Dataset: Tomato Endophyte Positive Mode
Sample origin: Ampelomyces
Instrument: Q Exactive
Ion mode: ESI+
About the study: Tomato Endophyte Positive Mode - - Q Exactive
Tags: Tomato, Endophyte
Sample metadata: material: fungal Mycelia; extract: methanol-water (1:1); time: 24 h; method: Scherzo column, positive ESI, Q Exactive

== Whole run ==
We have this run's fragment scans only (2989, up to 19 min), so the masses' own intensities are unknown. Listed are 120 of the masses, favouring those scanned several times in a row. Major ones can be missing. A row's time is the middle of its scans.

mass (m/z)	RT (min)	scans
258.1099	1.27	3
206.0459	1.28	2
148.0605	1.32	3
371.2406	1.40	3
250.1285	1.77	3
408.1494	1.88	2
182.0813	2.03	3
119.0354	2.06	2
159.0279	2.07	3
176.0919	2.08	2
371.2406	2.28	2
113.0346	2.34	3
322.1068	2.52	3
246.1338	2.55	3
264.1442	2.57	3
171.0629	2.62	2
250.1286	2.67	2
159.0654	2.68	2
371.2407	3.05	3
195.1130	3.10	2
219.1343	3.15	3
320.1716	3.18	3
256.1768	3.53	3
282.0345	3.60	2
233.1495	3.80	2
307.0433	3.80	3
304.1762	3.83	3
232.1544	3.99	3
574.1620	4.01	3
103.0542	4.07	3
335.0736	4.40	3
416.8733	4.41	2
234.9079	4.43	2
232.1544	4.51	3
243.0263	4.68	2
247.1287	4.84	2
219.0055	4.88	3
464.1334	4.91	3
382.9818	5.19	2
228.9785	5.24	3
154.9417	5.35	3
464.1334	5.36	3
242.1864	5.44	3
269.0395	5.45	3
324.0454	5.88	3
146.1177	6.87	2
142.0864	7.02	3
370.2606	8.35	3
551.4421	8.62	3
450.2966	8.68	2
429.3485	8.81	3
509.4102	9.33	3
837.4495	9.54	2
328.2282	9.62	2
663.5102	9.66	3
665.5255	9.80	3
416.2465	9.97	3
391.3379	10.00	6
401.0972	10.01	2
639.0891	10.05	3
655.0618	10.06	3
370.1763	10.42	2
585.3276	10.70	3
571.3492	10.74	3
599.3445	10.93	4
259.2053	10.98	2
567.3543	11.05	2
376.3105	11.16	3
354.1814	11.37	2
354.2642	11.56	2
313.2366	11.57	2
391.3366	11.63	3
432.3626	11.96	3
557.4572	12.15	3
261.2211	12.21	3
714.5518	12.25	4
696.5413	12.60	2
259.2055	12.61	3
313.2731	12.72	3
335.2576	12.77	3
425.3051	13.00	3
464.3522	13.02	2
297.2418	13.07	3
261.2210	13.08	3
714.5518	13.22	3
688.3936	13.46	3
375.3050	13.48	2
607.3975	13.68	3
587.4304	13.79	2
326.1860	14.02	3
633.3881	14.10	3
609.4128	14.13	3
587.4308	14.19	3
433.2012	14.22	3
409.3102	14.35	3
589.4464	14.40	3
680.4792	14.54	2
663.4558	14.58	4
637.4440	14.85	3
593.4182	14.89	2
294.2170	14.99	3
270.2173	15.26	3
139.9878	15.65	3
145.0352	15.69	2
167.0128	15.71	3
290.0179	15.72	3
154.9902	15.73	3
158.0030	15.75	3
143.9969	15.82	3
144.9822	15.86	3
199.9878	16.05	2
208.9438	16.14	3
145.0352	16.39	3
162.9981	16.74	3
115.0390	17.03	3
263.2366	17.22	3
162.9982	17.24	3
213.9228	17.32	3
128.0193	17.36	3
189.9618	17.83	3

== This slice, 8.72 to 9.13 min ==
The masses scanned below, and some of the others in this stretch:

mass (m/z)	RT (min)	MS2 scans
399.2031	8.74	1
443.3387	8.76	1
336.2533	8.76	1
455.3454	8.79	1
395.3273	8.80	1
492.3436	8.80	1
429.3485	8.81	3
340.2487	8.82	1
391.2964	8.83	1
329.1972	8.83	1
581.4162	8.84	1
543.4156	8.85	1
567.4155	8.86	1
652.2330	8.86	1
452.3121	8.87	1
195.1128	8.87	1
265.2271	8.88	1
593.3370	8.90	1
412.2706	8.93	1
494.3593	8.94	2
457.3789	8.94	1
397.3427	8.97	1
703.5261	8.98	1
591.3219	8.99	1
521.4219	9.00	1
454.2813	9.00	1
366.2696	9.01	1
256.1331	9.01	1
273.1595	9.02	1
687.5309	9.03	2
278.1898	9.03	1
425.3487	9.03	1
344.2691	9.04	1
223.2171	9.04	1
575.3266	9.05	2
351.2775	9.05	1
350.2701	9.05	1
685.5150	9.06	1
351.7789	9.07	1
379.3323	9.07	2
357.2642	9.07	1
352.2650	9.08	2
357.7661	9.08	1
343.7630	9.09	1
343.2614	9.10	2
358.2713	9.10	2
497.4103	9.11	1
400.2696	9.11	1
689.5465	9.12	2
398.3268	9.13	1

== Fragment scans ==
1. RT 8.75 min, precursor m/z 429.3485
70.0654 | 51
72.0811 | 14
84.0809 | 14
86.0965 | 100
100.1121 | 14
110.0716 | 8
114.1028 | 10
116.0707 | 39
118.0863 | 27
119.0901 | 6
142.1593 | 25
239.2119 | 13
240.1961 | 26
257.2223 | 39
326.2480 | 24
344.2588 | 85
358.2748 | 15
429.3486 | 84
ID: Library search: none. Ranked ion formulas (unconfirmed): C27H45N2O2+ 0.39. Small ions: 142.1593 C9H20N+, 118.0863 C5H12NO2+, 116.0707 C5H10NO2+, 86.0965 C5H12N+, 70.0654 C4H8N+. Commonly read as 86.0965 (leucine or isoleucine immonium), 70.0654 (proline immonium), though other structures fit.

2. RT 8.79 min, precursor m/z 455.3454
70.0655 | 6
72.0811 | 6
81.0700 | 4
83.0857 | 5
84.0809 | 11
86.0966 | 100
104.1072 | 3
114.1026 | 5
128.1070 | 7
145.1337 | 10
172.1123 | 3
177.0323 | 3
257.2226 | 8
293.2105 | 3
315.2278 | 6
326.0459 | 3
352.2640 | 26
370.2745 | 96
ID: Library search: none. No formula scored well. Small ions: 145.1337 C7H17N2O+, 128.1070 C7H14NO+, 86.0966 C5H12N+, 84.0809 C5H10N+, 70.0655 C4H8N+. Commonly read as 86.0966 (leucine or isoleucine immonium), though other structures fit.

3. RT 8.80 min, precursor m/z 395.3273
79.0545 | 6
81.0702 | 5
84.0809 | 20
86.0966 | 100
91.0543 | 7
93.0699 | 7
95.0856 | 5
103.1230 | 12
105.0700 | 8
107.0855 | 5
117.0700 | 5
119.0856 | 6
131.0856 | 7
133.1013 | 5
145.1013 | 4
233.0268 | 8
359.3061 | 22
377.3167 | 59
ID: Best ion formula, uncertain: C23H43N2O3+. (p = 0.86)

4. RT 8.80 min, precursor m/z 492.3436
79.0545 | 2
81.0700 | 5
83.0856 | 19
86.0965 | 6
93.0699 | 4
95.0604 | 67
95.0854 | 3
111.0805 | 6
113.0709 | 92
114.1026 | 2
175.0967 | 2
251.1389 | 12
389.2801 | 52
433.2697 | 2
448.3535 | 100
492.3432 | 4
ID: Peaks explained: 448.3535 C26H46N3O3+, 389.2801 C23H37N2O3+, 113.0709 C5H9N2O+, 95.0604 C5H7N2+. Best ion formula, uncertain: C27H46N3O5+. (p = 0.59).
Candidates for C27H45N3O5 [M+H]+, with the chance of each: CC(C)(C)OC(=O)CC(CCCC1CCCCC1)c1nc(C2CCCN2C(=O)OC(C)(C)C)no1 0.10 | other 0.90

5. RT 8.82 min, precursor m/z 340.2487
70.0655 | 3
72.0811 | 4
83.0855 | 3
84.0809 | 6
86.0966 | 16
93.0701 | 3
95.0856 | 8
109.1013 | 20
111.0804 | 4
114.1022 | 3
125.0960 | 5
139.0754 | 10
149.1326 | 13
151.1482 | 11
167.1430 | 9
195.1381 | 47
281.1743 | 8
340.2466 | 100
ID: Assigned product ions: 195.1381 C12H19O2+, 149.1326 C11H17+, 109.1013 C8H13+, 86.0966 C5H12N+. Best ion formula, uncertain: C19H34NO4+. (p = 0.59)

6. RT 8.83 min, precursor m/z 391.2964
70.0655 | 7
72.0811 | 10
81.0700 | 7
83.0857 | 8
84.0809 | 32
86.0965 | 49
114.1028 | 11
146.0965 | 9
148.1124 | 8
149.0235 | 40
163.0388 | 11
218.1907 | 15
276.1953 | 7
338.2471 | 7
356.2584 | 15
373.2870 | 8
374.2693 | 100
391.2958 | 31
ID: Best ion formula, uncertain: C23H39N2O3+. (p = 0.78)

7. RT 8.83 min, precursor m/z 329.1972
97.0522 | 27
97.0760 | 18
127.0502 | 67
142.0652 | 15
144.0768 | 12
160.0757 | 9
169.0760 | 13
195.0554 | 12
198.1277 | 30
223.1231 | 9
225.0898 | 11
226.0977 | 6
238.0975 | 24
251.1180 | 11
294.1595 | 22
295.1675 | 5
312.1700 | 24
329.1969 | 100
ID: Formula only (level 4): C18H24N4O2, [M+H]+.

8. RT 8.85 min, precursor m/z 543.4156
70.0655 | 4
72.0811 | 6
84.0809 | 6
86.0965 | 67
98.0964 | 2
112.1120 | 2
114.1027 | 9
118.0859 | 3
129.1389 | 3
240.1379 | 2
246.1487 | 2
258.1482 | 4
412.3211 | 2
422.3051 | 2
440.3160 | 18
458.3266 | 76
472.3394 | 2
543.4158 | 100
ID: [M+H]+ of C33H54N2O4; best candidate, uncertain: CC(=O)OC1CC2CCC3C(CCC4(C)C3CC(N3CCCCC3)C4OC(C)=O)C2(C)CC1N1CCCCC1. (p = 0.59).
Candidates for C33H54N2O4 [M+H]+, with the chance of each: CC(=O)OC1CC2CCC3C(CCC4(C)C3CC(N3CCCCC3)C4OC(C)=O)C2(C)CC1N1CCCCC1 0.59 | CC(=O)OC1CCC2(C)C(CCC3C2CCC2(C)C3CC(N3CCCCC3)(N3CCCCC3)C2OC(C)=O)C1 0.14 | other 0.27

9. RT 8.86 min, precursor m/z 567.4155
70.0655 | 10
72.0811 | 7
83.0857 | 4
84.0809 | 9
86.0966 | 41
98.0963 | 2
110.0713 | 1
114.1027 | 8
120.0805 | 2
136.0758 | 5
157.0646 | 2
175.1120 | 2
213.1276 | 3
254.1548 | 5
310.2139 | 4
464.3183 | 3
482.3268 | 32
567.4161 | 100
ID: Assigned ions: 482.3268 C30H44NO4+, 86.0966 C5H12N+. Best ion formula, uncertain: C35H55N2O4+. (p = 0.55)

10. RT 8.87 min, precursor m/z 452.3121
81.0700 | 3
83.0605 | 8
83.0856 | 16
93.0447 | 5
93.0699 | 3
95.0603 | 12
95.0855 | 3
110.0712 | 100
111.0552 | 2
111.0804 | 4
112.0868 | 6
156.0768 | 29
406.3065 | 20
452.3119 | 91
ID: Fragment formulas: 406.3065 C23H40N3O3+, 156.0768 C6H10N3O2+, 110.0712 C5H8N3+. Likely formula C24H41N3O5 ([M+H]+, ion C24H42N3O5+). (p = 0.92). Likely class: Carboxylic acids and derivatives.
Candidates for C24H41N3O5 [M+H]+, with the chance of each: O=C(O)CCCCCCCCCCCCCCCCC(=O)NC(Cc1cnc[nH]1)C(=O)O (in silico) 0.09 | O=C(CCCCCCCC1OC1CCCCCCCCO)NC(Cc1cnc[nH]1)C(=O)O (in silico) 0.05 | other 0.86

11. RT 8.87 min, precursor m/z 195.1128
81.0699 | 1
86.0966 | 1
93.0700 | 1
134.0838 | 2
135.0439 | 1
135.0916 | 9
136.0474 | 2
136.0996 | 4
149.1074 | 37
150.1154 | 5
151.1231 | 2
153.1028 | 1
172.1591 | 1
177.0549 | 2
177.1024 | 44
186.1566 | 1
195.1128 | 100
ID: Assigned product ions: 177.1024 C10H13N2O+, 151.1231 C9H15N2+, 149.1074 C9H13N2+, 135.0916 C8H11N2+. Likely formula C10H14N2O2 ([M+H]+, ion C10H15N2O2+). (p = 0.91).
Candidates for C10H14N2O2 [M+H]+, with the chance of each: Cc1nc(C)c(CCC(=O)O)nc1C (in silico) 0.14 | other 0.86

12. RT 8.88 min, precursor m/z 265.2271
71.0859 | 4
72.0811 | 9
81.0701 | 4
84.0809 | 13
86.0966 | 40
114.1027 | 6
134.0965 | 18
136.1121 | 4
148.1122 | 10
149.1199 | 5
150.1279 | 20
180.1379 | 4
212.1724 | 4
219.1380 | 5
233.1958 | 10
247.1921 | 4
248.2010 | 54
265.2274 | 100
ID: Fragments: 248.2010 C16H26NO+, 150.1279 C10H16N+, 134.0965 C9H12N+, 86.0966 C5H12N+. Best ion formula, uncertain: C16H29N2O+. (p = 0.57)

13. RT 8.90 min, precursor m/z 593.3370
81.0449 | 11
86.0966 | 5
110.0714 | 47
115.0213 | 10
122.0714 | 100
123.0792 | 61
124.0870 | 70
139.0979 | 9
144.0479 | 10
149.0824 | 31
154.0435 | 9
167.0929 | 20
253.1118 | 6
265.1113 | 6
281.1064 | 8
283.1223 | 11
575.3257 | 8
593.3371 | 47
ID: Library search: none. Ranked ion formulas (unconfirmed): C30H49N4O6S+ 0.28. Small ions: 167.0929 C7H11N4O+, 149.0824 C7H9N4+, 124.0870 C6H10N3+, 122.0714 C6H8N3+, 110.0714 C5H8N3+. Commonly read as 110.0714 (histidine immonium), though other structures fit.

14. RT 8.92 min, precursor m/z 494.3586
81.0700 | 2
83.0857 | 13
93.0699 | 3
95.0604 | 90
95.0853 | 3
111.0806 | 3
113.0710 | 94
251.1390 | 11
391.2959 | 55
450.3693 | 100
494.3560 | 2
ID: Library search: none. Ranked ion formulas (unconfirmed): C27H48N3O5+ 0.54. The first would be C27H47N3O5 as [M+H]+. Precursor loses CO2 to 450.3693. Small ions: 113.0710 C5H9N2O+, 95.0604 C5H7N2+, 83.0857 C6H11+.

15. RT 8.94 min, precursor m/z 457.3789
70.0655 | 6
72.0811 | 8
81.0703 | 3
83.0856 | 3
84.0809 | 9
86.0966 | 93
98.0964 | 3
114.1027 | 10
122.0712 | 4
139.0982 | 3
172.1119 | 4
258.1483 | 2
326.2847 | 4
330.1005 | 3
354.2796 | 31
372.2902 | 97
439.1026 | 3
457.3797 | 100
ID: Likely formula C29H48N2O2 ([M+H]+, ion C29H49N2O2+). (p = 0.83).
Candidates for C29H48N2O2 [M+H]+, with the chance of each: CC12CCC3C(CCC4CC(O)C(N5CCCCC5)CC43C)C1CC(N1CCCCC1)C2=O 0.50 | CC12CCC3C(CCC4CC(O)(N5CCCCC5)C(N5CCCCC5)CC43C)C1CCC2=O 0.10 | CC12CCC3C(CCC4CC(O)CC(N5CCCCC5)(N5CCCCC5)C43C)C1CCC2=O 0.04 | other 0.36

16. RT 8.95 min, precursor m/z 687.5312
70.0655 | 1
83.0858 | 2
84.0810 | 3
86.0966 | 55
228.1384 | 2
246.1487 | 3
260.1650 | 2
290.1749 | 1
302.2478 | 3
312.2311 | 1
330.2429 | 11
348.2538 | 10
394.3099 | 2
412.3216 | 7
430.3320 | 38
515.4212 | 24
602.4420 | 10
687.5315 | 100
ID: Best ion formula, uncertain: C41H71N2O6+. (p = 0.78)

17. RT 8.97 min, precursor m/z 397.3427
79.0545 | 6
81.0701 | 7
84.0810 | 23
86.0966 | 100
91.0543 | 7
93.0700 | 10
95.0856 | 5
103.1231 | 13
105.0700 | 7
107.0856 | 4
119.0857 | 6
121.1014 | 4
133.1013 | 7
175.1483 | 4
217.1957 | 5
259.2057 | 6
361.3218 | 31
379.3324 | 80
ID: Peaks explained: 379.3324 C23H43N2O2+, 361.3218 C23H41N2O+, 86.0966 C5H12N+. Likely formula C23H44N2O3 ([M+H]+, ion C23H45N2O3+). (p = 0.77)

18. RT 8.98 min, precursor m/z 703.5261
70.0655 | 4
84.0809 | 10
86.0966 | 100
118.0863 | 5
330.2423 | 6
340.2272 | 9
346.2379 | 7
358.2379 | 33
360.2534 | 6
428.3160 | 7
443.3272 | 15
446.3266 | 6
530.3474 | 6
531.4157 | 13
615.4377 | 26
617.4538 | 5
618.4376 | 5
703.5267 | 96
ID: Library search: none. Ranked ion formulas (unconfirmed): C41H71N2O7+ 0.81. The first would be C41H70N2O7 as [M+H]+. Small ions: 118.0863 C5H12NO2+, 86.0966 C5H12N+, 84.0809 C5H10N+. Commonly read as 86.0966 (leucine or isoleucine immonium), though other structures fit.

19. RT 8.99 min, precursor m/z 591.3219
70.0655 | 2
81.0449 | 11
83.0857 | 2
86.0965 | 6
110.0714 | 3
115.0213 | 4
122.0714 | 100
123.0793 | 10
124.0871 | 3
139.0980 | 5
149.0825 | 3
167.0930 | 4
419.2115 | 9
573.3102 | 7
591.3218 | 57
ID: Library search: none. Ranked ion formulas (unconfirmed): C30H47N4O6S+ 0.17. Small ions: 139.0980 C6H11N4+, 122.0714 C6H8N3+, 86.0965 C5H12N+, 81.0449 C4H5N2+.

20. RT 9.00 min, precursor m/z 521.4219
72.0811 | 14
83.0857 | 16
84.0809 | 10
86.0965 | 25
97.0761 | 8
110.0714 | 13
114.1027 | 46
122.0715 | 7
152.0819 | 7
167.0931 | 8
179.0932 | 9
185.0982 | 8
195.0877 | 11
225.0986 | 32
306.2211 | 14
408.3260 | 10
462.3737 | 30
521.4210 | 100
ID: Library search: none. No formula scored well. Small ions: 114.1027 C5H12N3+, 110.0714 C5H8N3+, 86.0965 C5H12N+, 83.0857 C6H11+, 72.0811 C4H10N+. Commonly read as 110.0714 (histidine immonium), 86.0965 (leucine or isoleucine immonium), though other structures fit.

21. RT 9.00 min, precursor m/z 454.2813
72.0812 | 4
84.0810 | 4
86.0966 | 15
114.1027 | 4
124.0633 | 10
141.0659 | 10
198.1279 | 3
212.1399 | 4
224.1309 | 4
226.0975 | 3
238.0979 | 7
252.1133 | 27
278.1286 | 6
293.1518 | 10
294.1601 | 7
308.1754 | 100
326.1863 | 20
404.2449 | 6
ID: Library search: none. Ranked ion formulas (unconfirmed): C25H36N5O3+ 0.25. Small ions: 141.0659 C6H9N2O2+, 86.0966 C5H12N+.

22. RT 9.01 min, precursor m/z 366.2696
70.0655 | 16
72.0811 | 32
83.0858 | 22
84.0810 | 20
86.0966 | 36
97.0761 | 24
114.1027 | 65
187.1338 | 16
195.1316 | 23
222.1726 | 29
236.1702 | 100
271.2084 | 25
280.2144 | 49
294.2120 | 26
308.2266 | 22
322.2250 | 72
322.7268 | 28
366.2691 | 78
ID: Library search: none. No formula scored well. Small ions: 114.1027 C5H12N3+, 97.0761 C5H9N2+, 86.0966 C5H12N+, 83.0858 C6H11+, 72.0811 C4H10N+. Commonly read as 86.0966 (leucine or isoleucine immonium), though other structures fit.

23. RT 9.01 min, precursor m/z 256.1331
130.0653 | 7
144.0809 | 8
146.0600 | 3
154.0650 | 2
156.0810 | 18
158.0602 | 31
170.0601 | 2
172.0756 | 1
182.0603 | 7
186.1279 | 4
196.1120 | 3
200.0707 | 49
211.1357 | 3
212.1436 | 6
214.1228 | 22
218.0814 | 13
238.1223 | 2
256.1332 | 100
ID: Assigned product ions: 214.1228 C14H16NO+, 200.0707 C12H10NO2+, 158.0602 C10H8NO+. The ion is C16H18NO2+. (p = 0.99)

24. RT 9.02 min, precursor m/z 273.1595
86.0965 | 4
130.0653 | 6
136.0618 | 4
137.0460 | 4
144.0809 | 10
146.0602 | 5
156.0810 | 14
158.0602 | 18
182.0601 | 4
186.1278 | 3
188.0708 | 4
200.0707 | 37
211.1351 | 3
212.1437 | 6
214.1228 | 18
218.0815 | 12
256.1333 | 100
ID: Likely formula C16H20N2O2 ([M+H]+, ion C16H21N2O2+). (p = 0.98).
Candidates for C16H20N2O2 [M+H]+, with the chance of each: 7-(3-methylbut-2-enyl)-tryptophan, CC(C)=CCc1cccc2c(CC(N)C(=O)O)c[nH]c12 0.15 | CC(C)=CCc1cccc2[nH]cc(CC(N)C(=O)O)c12 0.15 | other 0.70

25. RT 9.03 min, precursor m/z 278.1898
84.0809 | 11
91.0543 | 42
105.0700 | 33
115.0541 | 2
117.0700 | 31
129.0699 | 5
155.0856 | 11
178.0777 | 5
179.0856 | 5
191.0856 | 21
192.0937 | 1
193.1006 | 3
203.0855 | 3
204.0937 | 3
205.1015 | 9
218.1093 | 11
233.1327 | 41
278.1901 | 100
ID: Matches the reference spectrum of Amitriptyline. Formula C20H23N, ion [M+H]+, structure c1ccc2c(c1)CCc1ccccc1C2=CCCN(C)C.

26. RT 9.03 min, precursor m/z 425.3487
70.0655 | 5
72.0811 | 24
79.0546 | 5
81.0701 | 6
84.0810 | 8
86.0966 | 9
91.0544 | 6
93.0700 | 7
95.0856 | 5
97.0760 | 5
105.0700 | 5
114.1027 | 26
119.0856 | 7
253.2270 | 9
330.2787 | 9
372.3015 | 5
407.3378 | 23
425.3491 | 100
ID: Best ion formula, uncertain: C23H45N4O3+. (p = 0.79)

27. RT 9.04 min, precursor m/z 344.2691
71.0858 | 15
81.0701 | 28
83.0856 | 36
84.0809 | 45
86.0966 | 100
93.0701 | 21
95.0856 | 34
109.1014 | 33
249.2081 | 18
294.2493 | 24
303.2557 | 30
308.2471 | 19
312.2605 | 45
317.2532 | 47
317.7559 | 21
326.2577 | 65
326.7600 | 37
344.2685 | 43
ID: Best ion formula, uncertain: C21H34N3O+. (p = 0.56)

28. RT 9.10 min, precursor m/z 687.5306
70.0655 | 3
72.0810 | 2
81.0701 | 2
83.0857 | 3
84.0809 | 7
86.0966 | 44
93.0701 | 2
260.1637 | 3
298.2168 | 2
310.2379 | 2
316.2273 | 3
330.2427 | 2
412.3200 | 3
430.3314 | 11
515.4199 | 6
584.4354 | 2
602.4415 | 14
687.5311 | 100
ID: Best ion formula, uncertain: C41H71N2O6+. (p = 0.57)

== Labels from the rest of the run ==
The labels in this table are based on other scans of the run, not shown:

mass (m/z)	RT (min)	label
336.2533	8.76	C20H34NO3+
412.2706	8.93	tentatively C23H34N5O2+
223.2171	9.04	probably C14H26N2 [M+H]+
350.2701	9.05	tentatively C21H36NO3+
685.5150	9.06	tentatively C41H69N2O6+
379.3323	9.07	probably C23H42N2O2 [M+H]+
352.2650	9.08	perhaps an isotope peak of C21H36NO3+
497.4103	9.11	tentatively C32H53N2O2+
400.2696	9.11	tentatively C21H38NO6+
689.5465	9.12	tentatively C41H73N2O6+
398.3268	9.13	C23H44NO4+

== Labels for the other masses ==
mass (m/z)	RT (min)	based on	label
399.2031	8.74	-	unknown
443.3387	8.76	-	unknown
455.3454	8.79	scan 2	unknown
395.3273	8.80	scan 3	tentatively C23H43N2O3+
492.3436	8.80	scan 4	tentatively C27H46N3O5+
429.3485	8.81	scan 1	unknown
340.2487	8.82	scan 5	tentatively C19H34NO4+
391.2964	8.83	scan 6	tentatively C23H39N2O3+
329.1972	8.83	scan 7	probably C18H24N4O2 [M+H]+
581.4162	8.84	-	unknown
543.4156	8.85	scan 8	tentatively CC(=O)OC1CC2CCC3C(CCC4(C)C3CC(N3CCCCC3)C4OC(C)=O)C2(C)CC1N1CCCCC1, C33H54N2O4 [M+H]+
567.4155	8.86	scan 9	tentatively C35H55N2O4+
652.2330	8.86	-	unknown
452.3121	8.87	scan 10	probably C24H41N3O5 [M+H]+
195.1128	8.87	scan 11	probably C10H14N2O2 [M+H]+
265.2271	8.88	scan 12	tentatively C16H29N2O+
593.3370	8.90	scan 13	unknown
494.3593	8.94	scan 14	unknown
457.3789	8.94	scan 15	probably C29H48N2O2 [M+H]+
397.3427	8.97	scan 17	probably C23H44N2O3 [M+H]+
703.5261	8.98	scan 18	unknown
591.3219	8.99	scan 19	unknown
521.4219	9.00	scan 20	unknown
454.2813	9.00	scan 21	unknown
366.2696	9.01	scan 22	unknown
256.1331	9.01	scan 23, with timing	probably [M+H-NH3]+ of the molecule that gives 273.1595 (C16H20N2O2)
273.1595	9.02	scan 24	probably C16H20N2O2 [M+H]+
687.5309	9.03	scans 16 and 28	tentatively C41H71N2O6+
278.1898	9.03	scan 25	putatively Amitriptyline, C20H23N [M+H]+
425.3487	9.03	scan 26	tentatively C23H45N4O3+
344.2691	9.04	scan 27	tentatively C21H34N3O+
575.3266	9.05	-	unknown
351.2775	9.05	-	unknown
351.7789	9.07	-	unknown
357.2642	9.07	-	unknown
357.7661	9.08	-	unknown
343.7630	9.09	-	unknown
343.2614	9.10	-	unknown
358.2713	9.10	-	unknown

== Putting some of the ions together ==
- At 9.02 min, 2 masses probably come from one molecule, C16H20N2O2: 273.1595 [M+H]+ and 256.1331 [M+H-NH3]+.